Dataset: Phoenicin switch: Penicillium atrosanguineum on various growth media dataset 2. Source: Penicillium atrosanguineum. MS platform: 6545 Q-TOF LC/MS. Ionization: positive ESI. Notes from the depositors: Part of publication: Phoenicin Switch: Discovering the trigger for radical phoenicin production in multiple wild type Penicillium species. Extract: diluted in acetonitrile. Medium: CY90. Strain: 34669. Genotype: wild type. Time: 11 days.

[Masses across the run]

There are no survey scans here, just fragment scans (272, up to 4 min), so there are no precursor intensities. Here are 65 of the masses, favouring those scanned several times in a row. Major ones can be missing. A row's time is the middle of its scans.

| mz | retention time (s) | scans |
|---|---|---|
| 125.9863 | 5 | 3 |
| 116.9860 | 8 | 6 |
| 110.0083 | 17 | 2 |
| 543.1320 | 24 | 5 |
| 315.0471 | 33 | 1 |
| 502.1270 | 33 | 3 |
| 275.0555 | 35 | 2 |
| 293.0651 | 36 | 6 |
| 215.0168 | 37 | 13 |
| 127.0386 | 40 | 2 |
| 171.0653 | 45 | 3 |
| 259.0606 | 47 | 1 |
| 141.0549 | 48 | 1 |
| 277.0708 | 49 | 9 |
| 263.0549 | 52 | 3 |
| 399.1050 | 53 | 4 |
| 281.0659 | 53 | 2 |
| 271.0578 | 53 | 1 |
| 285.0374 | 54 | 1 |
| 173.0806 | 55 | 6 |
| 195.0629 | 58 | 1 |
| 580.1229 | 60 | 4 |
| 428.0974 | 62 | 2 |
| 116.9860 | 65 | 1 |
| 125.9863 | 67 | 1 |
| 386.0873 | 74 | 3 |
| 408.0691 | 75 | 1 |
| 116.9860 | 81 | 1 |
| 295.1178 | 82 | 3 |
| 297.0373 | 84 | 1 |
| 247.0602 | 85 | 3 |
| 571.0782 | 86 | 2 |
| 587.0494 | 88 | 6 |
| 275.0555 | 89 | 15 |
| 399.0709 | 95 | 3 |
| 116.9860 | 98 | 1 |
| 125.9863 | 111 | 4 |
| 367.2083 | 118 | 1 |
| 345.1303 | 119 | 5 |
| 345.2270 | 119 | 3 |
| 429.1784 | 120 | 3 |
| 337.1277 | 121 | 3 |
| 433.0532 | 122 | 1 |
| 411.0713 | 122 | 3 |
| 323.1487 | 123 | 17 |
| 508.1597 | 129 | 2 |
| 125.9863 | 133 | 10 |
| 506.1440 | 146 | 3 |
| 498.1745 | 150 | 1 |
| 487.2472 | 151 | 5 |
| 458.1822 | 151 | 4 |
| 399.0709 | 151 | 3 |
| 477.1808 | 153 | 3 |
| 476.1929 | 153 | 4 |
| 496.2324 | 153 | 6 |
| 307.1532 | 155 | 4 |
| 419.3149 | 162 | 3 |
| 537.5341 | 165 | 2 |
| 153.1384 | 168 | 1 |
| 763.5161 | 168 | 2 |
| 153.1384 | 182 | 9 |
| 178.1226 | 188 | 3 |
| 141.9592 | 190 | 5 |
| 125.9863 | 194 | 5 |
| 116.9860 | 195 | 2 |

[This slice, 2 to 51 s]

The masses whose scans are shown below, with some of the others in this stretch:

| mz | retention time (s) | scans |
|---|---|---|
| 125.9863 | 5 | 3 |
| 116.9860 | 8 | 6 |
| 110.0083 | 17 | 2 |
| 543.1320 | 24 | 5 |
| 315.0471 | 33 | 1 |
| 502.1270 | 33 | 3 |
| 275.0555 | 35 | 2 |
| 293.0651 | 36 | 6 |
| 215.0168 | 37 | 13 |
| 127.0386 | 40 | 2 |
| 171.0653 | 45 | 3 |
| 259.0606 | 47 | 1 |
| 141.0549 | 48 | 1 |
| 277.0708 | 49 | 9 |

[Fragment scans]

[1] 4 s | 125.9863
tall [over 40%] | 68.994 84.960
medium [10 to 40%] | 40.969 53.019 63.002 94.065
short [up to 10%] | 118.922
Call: Reads as inorganic or metal-containing ion. A better scan would help confirm this. (p = 0.74)

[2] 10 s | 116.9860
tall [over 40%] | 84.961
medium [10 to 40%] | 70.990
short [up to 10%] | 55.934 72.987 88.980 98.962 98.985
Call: Reads as inorganic or metal-containing ion. (p = 0.80)

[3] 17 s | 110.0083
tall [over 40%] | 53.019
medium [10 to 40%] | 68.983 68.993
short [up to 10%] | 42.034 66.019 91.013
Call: Reads as inorganic or metal-containing ion. A better scan would help confirm this. (p = 0.78)

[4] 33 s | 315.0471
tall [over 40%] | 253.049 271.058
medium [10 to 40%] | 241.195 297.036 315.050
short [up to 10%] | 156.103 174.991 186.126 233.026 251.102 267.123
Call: Ion C14H12NaO7+, likely [M+Na]+ of C14H12O7; structure open. This ion alone may not settle the call. (p = 0.92).
Assigned peaks: 253.049 = C13H10NaO4+ (loss of CH2O3); 271.058 = C13H12NaO5+ (loss of CO2); 297.036 = C14H10NaO6+ (loss of H2O); 315.050 = C14H12NaO7+ precursor

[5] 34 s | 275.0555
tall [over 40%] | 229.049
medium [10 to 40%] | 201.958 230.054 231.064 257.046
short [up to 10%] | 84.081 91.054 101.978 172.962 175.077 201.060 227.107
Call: Tentative composition C14H11O6+. (p = 0.84).
Assigned peaks: 175.077 = C11H11O2+ (loss of C3O4); 229.049 = C13H9O4+ (loss of CH2O2); 231.064 = C13H11O4+ (loss of CO2); 257.046 = C14H9O5+ (loss of H2O)

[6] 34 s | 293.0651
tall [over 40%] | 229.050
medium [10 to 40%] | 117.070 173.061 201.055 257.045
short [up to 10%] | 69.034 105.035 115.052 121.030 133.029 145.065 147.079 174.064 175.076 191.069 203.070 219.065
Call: Comes out with scan 4, and together they fit one molecule, C14H12O7, as [M+Na]+ there and [M+H]+ here. That would make the ion C14H13O7+.
Assigned peaks: 69.034 = C4H5O+; 117.070 = C9H9+ (loss of C5H4O7); 147.079 = C10H11O+ (loss of C4H2O6); 173.061 = C11H9O2+ (loss of C3H4O5); 175.076 = C11H11O2+ (loss of C3H2O5); 201.055 = C12H9O3+ (loss of C2H4O4); 203.070 = C12H11O3+ (loss of C2H2O4); 229.050 = C13H9O4+ (loss of CH2O2 + H2O); 257.045 = C14H9O5+ (loss of 2 H2O)

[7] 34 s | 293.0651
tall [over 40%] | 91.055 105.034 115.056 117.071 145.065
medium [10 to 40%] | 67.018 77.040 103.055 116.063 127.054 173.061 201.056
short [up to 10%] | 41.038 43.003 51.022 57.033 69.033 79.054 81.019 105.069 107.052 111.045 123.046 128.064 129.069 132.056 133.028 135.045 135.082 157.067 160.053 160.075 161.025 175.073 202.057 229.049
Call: Comes out with scan 4, and the two masses fit one molecule, C14H12O7, as [M+Na]+ there and [M+H]+ here. That would make the ion C14H13O7+.
Assigned peaks: 41.038 = C3H5+; 51.022 = C4H3+; 57.033 = C3H5O+; 67.018 = C4H3O+; 77.040 = C6H5+; 79.054 = C6H7+; 91.055 = C7H7+; 103.055 = C8H7+ (loss of C6H6O7); 105.034 = C7H5O+ (loss of C7H8O6); 117.071 = C9H9+ (loss of C5H4O7); 127.054 = C10H7+ (loss of C4H6O7); 133.028 = C8H5O2+ (loss of C6H8O5); 135.045 = C8H7O2+ (loss of C6H6O5); 145.065 = C10H9O+ (loss of C4H4O6); 173.061 = C11H9O2+ (loss of C3H4O5); 201.056 = C12H9O3+ (loss of C2H4O4); 229.049 = C13H9O4+ (loss of CH2O2 + H2O)

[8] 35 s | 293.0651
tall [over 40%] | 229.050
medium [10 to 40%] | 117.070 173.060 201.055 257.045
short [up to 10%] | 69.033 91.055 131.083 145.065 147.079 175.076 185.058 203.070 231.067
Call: Elutes with scan 4, and together they fit one molecule, C14H12O7, as [M+Na]+ there and [M+H]+ here. The ion is then C14H13O7+.
Assigned peaks: 91.055 = C7H7+; 117.070 = C9H9+ (loss of C5H4O7); 145.065 = C10H9O+ (loss of C4H4O6); 173.060 = C11H9O2+ (loss of C3H4O5); 201.055 = C12H9O3+ (loss of C2H4O4); 203.070 = C12H11O3+ (loss of C2H2O4); 229.050 = C13H9O4+ (loss of CH2O2 + H2O); 257.045 = C14H9O5+ (loss of 2 H2O)

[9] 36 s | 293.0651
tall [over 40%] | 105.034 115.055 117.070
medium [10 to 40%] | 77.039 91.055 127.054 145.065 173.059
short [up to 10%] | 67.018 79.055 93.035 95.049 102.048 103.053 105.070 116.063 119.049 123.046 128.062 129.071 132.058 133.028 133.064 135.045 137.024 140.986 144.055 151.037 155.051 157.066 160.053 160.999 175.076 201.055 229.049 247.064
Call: Elutes with scan 4, and together they fit one molecule, C14H12O7, as [M+Na]+ there and [M+H]+ here. The ion is then C14H13O7+.
Assigned peaks: 67.018 = C4H3O+; 77.039 = C6H5+; 79.055 = C6H7+; 91.055 = C7H7+; 103.053 = C8H7+ (loss of C6H6O7); 105.034 = C7H5O+ (loss of C7H8O6); 115.055 = C9H7+ (loss of C5H6O7); 117.070 = C9H9+ (loss of C5H4O7); 127.054 = C10H7+ (loss of C4H6O7); 129.071 = C10H9+ (loss of C4H4O7); 133.028 = C8H5O2+ (loss of C6H8O5); 135.045 = C8H7O2+ (loss of C6H6O5); 137.024 = C7H5O3+ (loss of C7H8O4); 145.065 = C10H9O+ (loss of C4H4O6); 173.059 = C11H9O2+ (loss of C3H4O5); 175.076 = C11H11O2+ (loss of C3H2O5); 201.055 = C12H9O3+ (loss of C2H4O4); 229.049 = C13H9O4+ (loss of CH2O2 + H2O)

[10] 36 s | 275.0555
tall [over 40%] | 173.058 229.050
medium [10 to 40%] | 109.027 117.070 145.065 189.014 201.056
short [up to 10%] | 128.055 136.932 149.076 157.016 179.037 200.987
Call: Ion C14H11O6+, likely [M+H]+ of C14H10O6; structure open. (p = 0.73).
Assigned peaks: 109.027 = C6H5O2+ (loss of C8H6O4); 145.065 = C10H9O+ (loss of C4H2O5); 173.058 = C11H9O2+ (loss of C3H2O4); 201.056 = C12H9O3+ (loss of C2H2O3); 229.050 = C13H9O4+ (loss of CH2O2)

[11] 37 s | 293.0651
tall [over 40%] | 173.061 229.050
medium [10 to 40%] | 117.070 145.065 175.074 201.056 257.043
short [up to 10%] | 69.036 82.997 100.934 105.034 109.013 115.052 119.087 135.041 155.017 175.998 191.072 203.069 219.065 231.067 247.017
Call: Elutes with scan 4, and together they fit one molecule, C14H12O7, as [M+Na]+ there and [M+H]+ here. The ion is then C14H13O7+.
Assigned peaks: 117.070 = C9H9+ (loss of C5H4O7); 145.065 = C10H9O+ (loss of C4H4O6); 173.061 = C11H9O2+ (loss of C3H4O5); 175.074 = C11H11O2+ (loss of C3H2O5); 201.056 = C12H9O3+ (loss of C2H4O4); 203.069 = C12H11O3+ (loss of C2H2O4); 229.050 = C13H9O4+ (loss of CH2O2 + H2O); 257.043 = C14H9O5+ (loss of 2 H2O)

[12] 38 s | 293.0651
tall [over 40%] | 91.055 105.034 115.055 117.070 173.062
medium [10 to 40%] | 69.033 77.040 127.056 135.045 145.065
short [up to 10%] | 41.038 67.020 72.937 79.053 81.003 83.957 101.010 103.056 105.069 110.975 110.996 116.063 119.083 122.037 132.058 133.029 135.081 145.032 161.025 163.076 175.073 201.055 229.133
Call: Appears at about the same time as scan 4, and together they fit one molecule, C14H12O7, as [M+Na]+ there and [M+H]+ here. That would make the ion C14H13O7+.
Assigned peaks: 41.038 = C3H5+; 69.033 = C4H5O+; 77.040 = C6H5+; 91.055 = C7H7+; 103.056 = C8H7+ (loss of C6H6O7); 105.034 = C7H5O+ (loss of C7H8O6); 105.069 = C8H9+ (loss of C6H4O7); 115.055 = C9H7+ (loss of C5H6O7); 117.070 = C9H9+ (loss of C5H4O7); 127.056 = C10H7+ (loss of C4H6O7); 133.029 = C8H5O2+ (loss of C6H8O5); 135.045 = C8H7O2+ (loss of C6H6O5); 145.065 = C10H9O+ (loss of C4H4O6); 175.073 = C11H11O2+ (loss of C3H2O5); 201.055 = C12H9O3+ (loss of C2H4O4)

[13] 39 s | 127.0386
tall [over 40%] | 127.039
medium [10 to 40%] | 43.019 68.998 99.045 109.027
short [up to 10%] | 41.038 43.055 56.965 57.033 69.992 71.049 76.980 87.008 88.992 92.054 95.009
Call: Ion formula C6H7O3+; adduct and structure open. (p = 0.99). Likely class: Pyrans.
Assigned peaks: 41.038 = C3H5+ (loss of C3H2O3); 43.019 = C2H3O+ (loss of C4H4O2); 43.055 = C3H7+ (loss of C3O3); 57.033 = C3H5O+ (loss of C3H2O2); 68.998 = C3HO2+ (loss of C3H6O); 71.049 = C4H7O+ (loss of C2O2); 87.008 = C3H3O3+ (loss of C3H4); 99.045 = C5H7O2+ (loss of CO); 109.027 = C6H5O2+ (loss of H2O); 127.039 = C6H7O3+ precursor

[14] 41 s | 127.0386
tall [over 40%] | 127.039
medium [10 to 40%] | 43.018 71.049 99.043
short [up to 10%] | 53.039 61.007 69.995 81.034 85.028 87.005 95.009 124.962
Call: Ion formula C6H7O3+; adduct and structure open. (p = 1.00). Likely class: Pyrans.
Assigned peaks: 43.018 = C2H3O+ (loss of C4H4O2); 53.039 = C4H5+ (loss of C2H2O3); 71.049 = C4H7O+ (loss of C2O2); 81.034 = C5H5O+ (loss of CH2O2); 85.028 = C4H5O2+ (loss of C2H2O); 99.043 = C5H7O2+ (loss of CO); 127.039 = C6H7O3+ precursor

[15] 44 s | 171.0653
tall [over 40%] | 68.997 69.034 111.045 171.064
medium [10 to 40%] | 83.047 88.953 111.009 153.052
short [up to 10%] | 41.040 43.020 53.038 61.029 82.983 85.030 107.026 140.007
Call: Ion C8H11O4+, likely [M+H]+ of C8H10O4; structure open. (p = 0.89).
Assigned peaks: 53.038 = C4H5+ (loss of C4H6O4); 61.029 = C2H5O2+ (loss of C6H6O2); 68.997 = C3HO2+ (loss of C5H10O2); 69.034 = C4H5O+ (loss of C4H6O3); 83.047 = C5H7O+ (loss of C3H4O3); 111.009 = C5H3O3+ (loss of C3H8O); 111.045 = C6H7O2+ (loss of C2H4O2); 171.064 = C8H11O4+ precursor
Structure candidates for C8H10O4 [M+H]+, most likely first: [(1E,3E)-4-acetyloxybuta-1,3-dienyl] acetate, CC(=O)OC=CC=COC(C)=O, p=0.06; 4-acetyloxybut-2-ynyl acetate, CC(=O)OCC#CCOC(C)=O, p=0.05; (5-methyl-2-methylidene-1,3-dioxol-4-yl)methyl acetate, C=C1OC(C)=C(COC(C)=O)O1, p=0.04; (5-methylidene-2-oxooxan-4-yl) acetate, C=C1COC(=O)CC1OC(C)=O, p=0.04; none of these, p=0.81

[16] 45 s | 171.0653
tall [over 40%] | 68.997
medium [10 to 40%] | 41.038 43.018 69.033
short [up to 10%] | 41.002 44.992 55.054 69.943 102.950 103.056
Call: Ion C8H11O4+, likely [M+H]+ of C8H10O4; structure open. (p = 0.92).
Assigned peaks: 41.002 = C2HO+ (loss of C6H10O3); 41.038 = C3H5+ (loss of C5H6O4); 43.018 = C2H3O+ (loss of C6H8O3); 55.054 = C4H7+ (loss of C4H4O4); 68.997 = C3HO2+ (loss of C5H10O2); 69.033 = C4H5O+ (loss of C4H6O3)
Structure candidates for C8H10O4 [M+H]+, most likely first: methyl 4-cyclopropyl-2,4-dioxobutanoate, COC(=O)C(=O)CC(=O)C1CC1, p=0.07; methyl 2-hydroxy-4-oxocyclohex-2-ene-1-carboxylate, COC(=O)C1CCC(=O)C=C1O, p=0.05; methyl 2,6-dioxocyclohexane-1-carboxylate, COC(=O)C1C(=O)CCCC1=O, p=0.03; none of these, p=0.85

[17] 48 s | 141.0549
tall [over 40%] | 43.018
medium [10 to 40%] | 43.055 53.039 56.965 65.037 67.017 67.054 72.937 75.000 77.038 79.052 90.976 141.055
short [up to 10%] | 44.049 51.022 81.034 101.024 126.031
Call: Ion C7H9O3+, likely [M+H]+ of C7H8O3; structure open. (p = 0.86).
Assigned peaks: 43.018 = C2H3O+ (loss of C5H6O2); 43.055 = C3H7+ (loss of C4H2O3); 51.022 = C4H3+ (loss of C3H6O3); 53.039 = C4H5+ (loss of C3H4O3); 65.037 = C5H5+ (loss of C2H4O3); 67.017 = C4H3O+ (loss of C3H6O2); 67.054 = C5H7+ (loss of C2H2O3); 77.038 = C6H5+ (loss of CH2O2 + H2O); 79.052 = C6H7+ (loss of CH2O3); 81.034 = C5H5O+ (loss of C2H4O2); 101.024 = C4H5O3+ (loss of C3H4); 141.055 = C7H9O3+ precursor

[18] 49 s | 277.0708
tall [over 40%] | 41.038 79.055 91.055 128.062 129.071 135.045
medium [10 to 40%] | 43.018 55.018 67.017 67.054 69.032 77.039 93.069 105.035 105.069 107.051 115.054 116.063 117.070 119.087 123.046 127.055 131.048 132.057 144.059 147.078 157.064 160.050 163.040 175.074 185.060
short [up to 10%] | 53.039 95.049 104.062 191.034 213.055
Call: Ion C14H13O6+, likely [M+H]+ of C14H12O6; structure open. (p = 0.77).
Assigned peaks: 41.038 = C3H5+; 43.018 = C2H3O+; 53.039 = C4H5+; 55.018 = C3H3O+; 67.017 = C4H3O+; 67.054 = C5H7+; 69.032 = C4H5O+; 77.039 = C6H5+; 79.055 = C6H7+ (loss of C8H6O6); 91.055 = C7H7+ (loss of C7H6O6); 93.069 = C7H9+ (loss of C7H4O6); 95.049 = C6H7O+ (loss of C8H6O5); 105.069 = C8H9+ (loss of C6H4O6); 115.054 = C9H7+ (loss of C5H6O6); 117.070 = C9H9+ (loss of C5H4O6); 123.046 = C7H7O2+ (loss of C7H6O4); 127.055 = C10H7+ (loss of C4H6O6); 129.071 = C10H9+ (loss of C4H4O6); 131.048 = C9H7O+ (loss of C5H6O5); 135.045 = C8H7O2+ (loss of C6H6O4); 147.078 = C10H11O+ (loss of C4H2O5); 157.064 = C11H9O+ (loss of C3H4O5); 163.040 = C9H7O3+ (loss of C5H6O3); 175.074 = C11H11O2+ (loss of C3H2O4); 185.060 = C12H9O2+ (loss of C2H4O4); 191.034 = C10H7O4+ (loss of C4H6O2); 213.055 = C13H9O3+ (loss of CH2O2 + H2O)

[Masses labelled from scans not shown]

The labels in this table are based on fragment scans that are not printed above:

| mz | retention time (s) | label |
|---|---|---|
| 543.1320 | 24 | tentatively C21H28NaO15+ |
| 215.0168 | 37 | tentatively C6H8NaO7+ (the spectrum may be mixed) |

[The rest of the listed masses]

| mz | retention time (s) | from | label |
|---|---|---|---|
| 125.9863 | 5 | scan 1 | probably an inorganic or metal-containing ion |
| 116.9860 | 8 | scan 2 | probably an inorganic or metal-containing ion |
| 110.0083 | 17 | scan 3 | probably an inorganic or metal-containing ion |
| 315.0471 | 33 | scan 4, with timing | probably [M+Na]+ of the molecule that gives 293.0651 (C14H12O7) |
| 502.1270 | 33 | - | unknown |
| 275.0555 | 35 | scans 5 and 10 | probably C14H10O6 [M+H]+ |
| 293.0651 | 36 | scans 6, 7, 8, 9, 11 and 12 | probably C14H12O7 [M+H]+ |
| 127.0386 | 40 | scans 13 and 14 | C6H7O3+ |
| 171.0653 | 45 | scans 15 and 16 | probably C8H10O4 [M+H]+ |
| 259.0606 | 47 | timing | probably [M+H-H2O]+ of the molecule that gives 277.0708 (C14H12O6) |
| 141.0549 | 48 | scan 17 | probably C7H8O3 [M+H]+ |
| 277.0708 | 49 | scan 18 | probably C14H12O6 [M+H]+ |

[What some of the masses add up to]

- At 36 s, 2 masses probably come from one molecule, C14H12O7: 293.0651 [M+H]+ and 315.0471 [M+Na]+.
- At 49 s, 2 masses probably come from one molecule, C14H12O6: 277.0708 [M+H]+ and 259.0606 [M+H-H2O]+.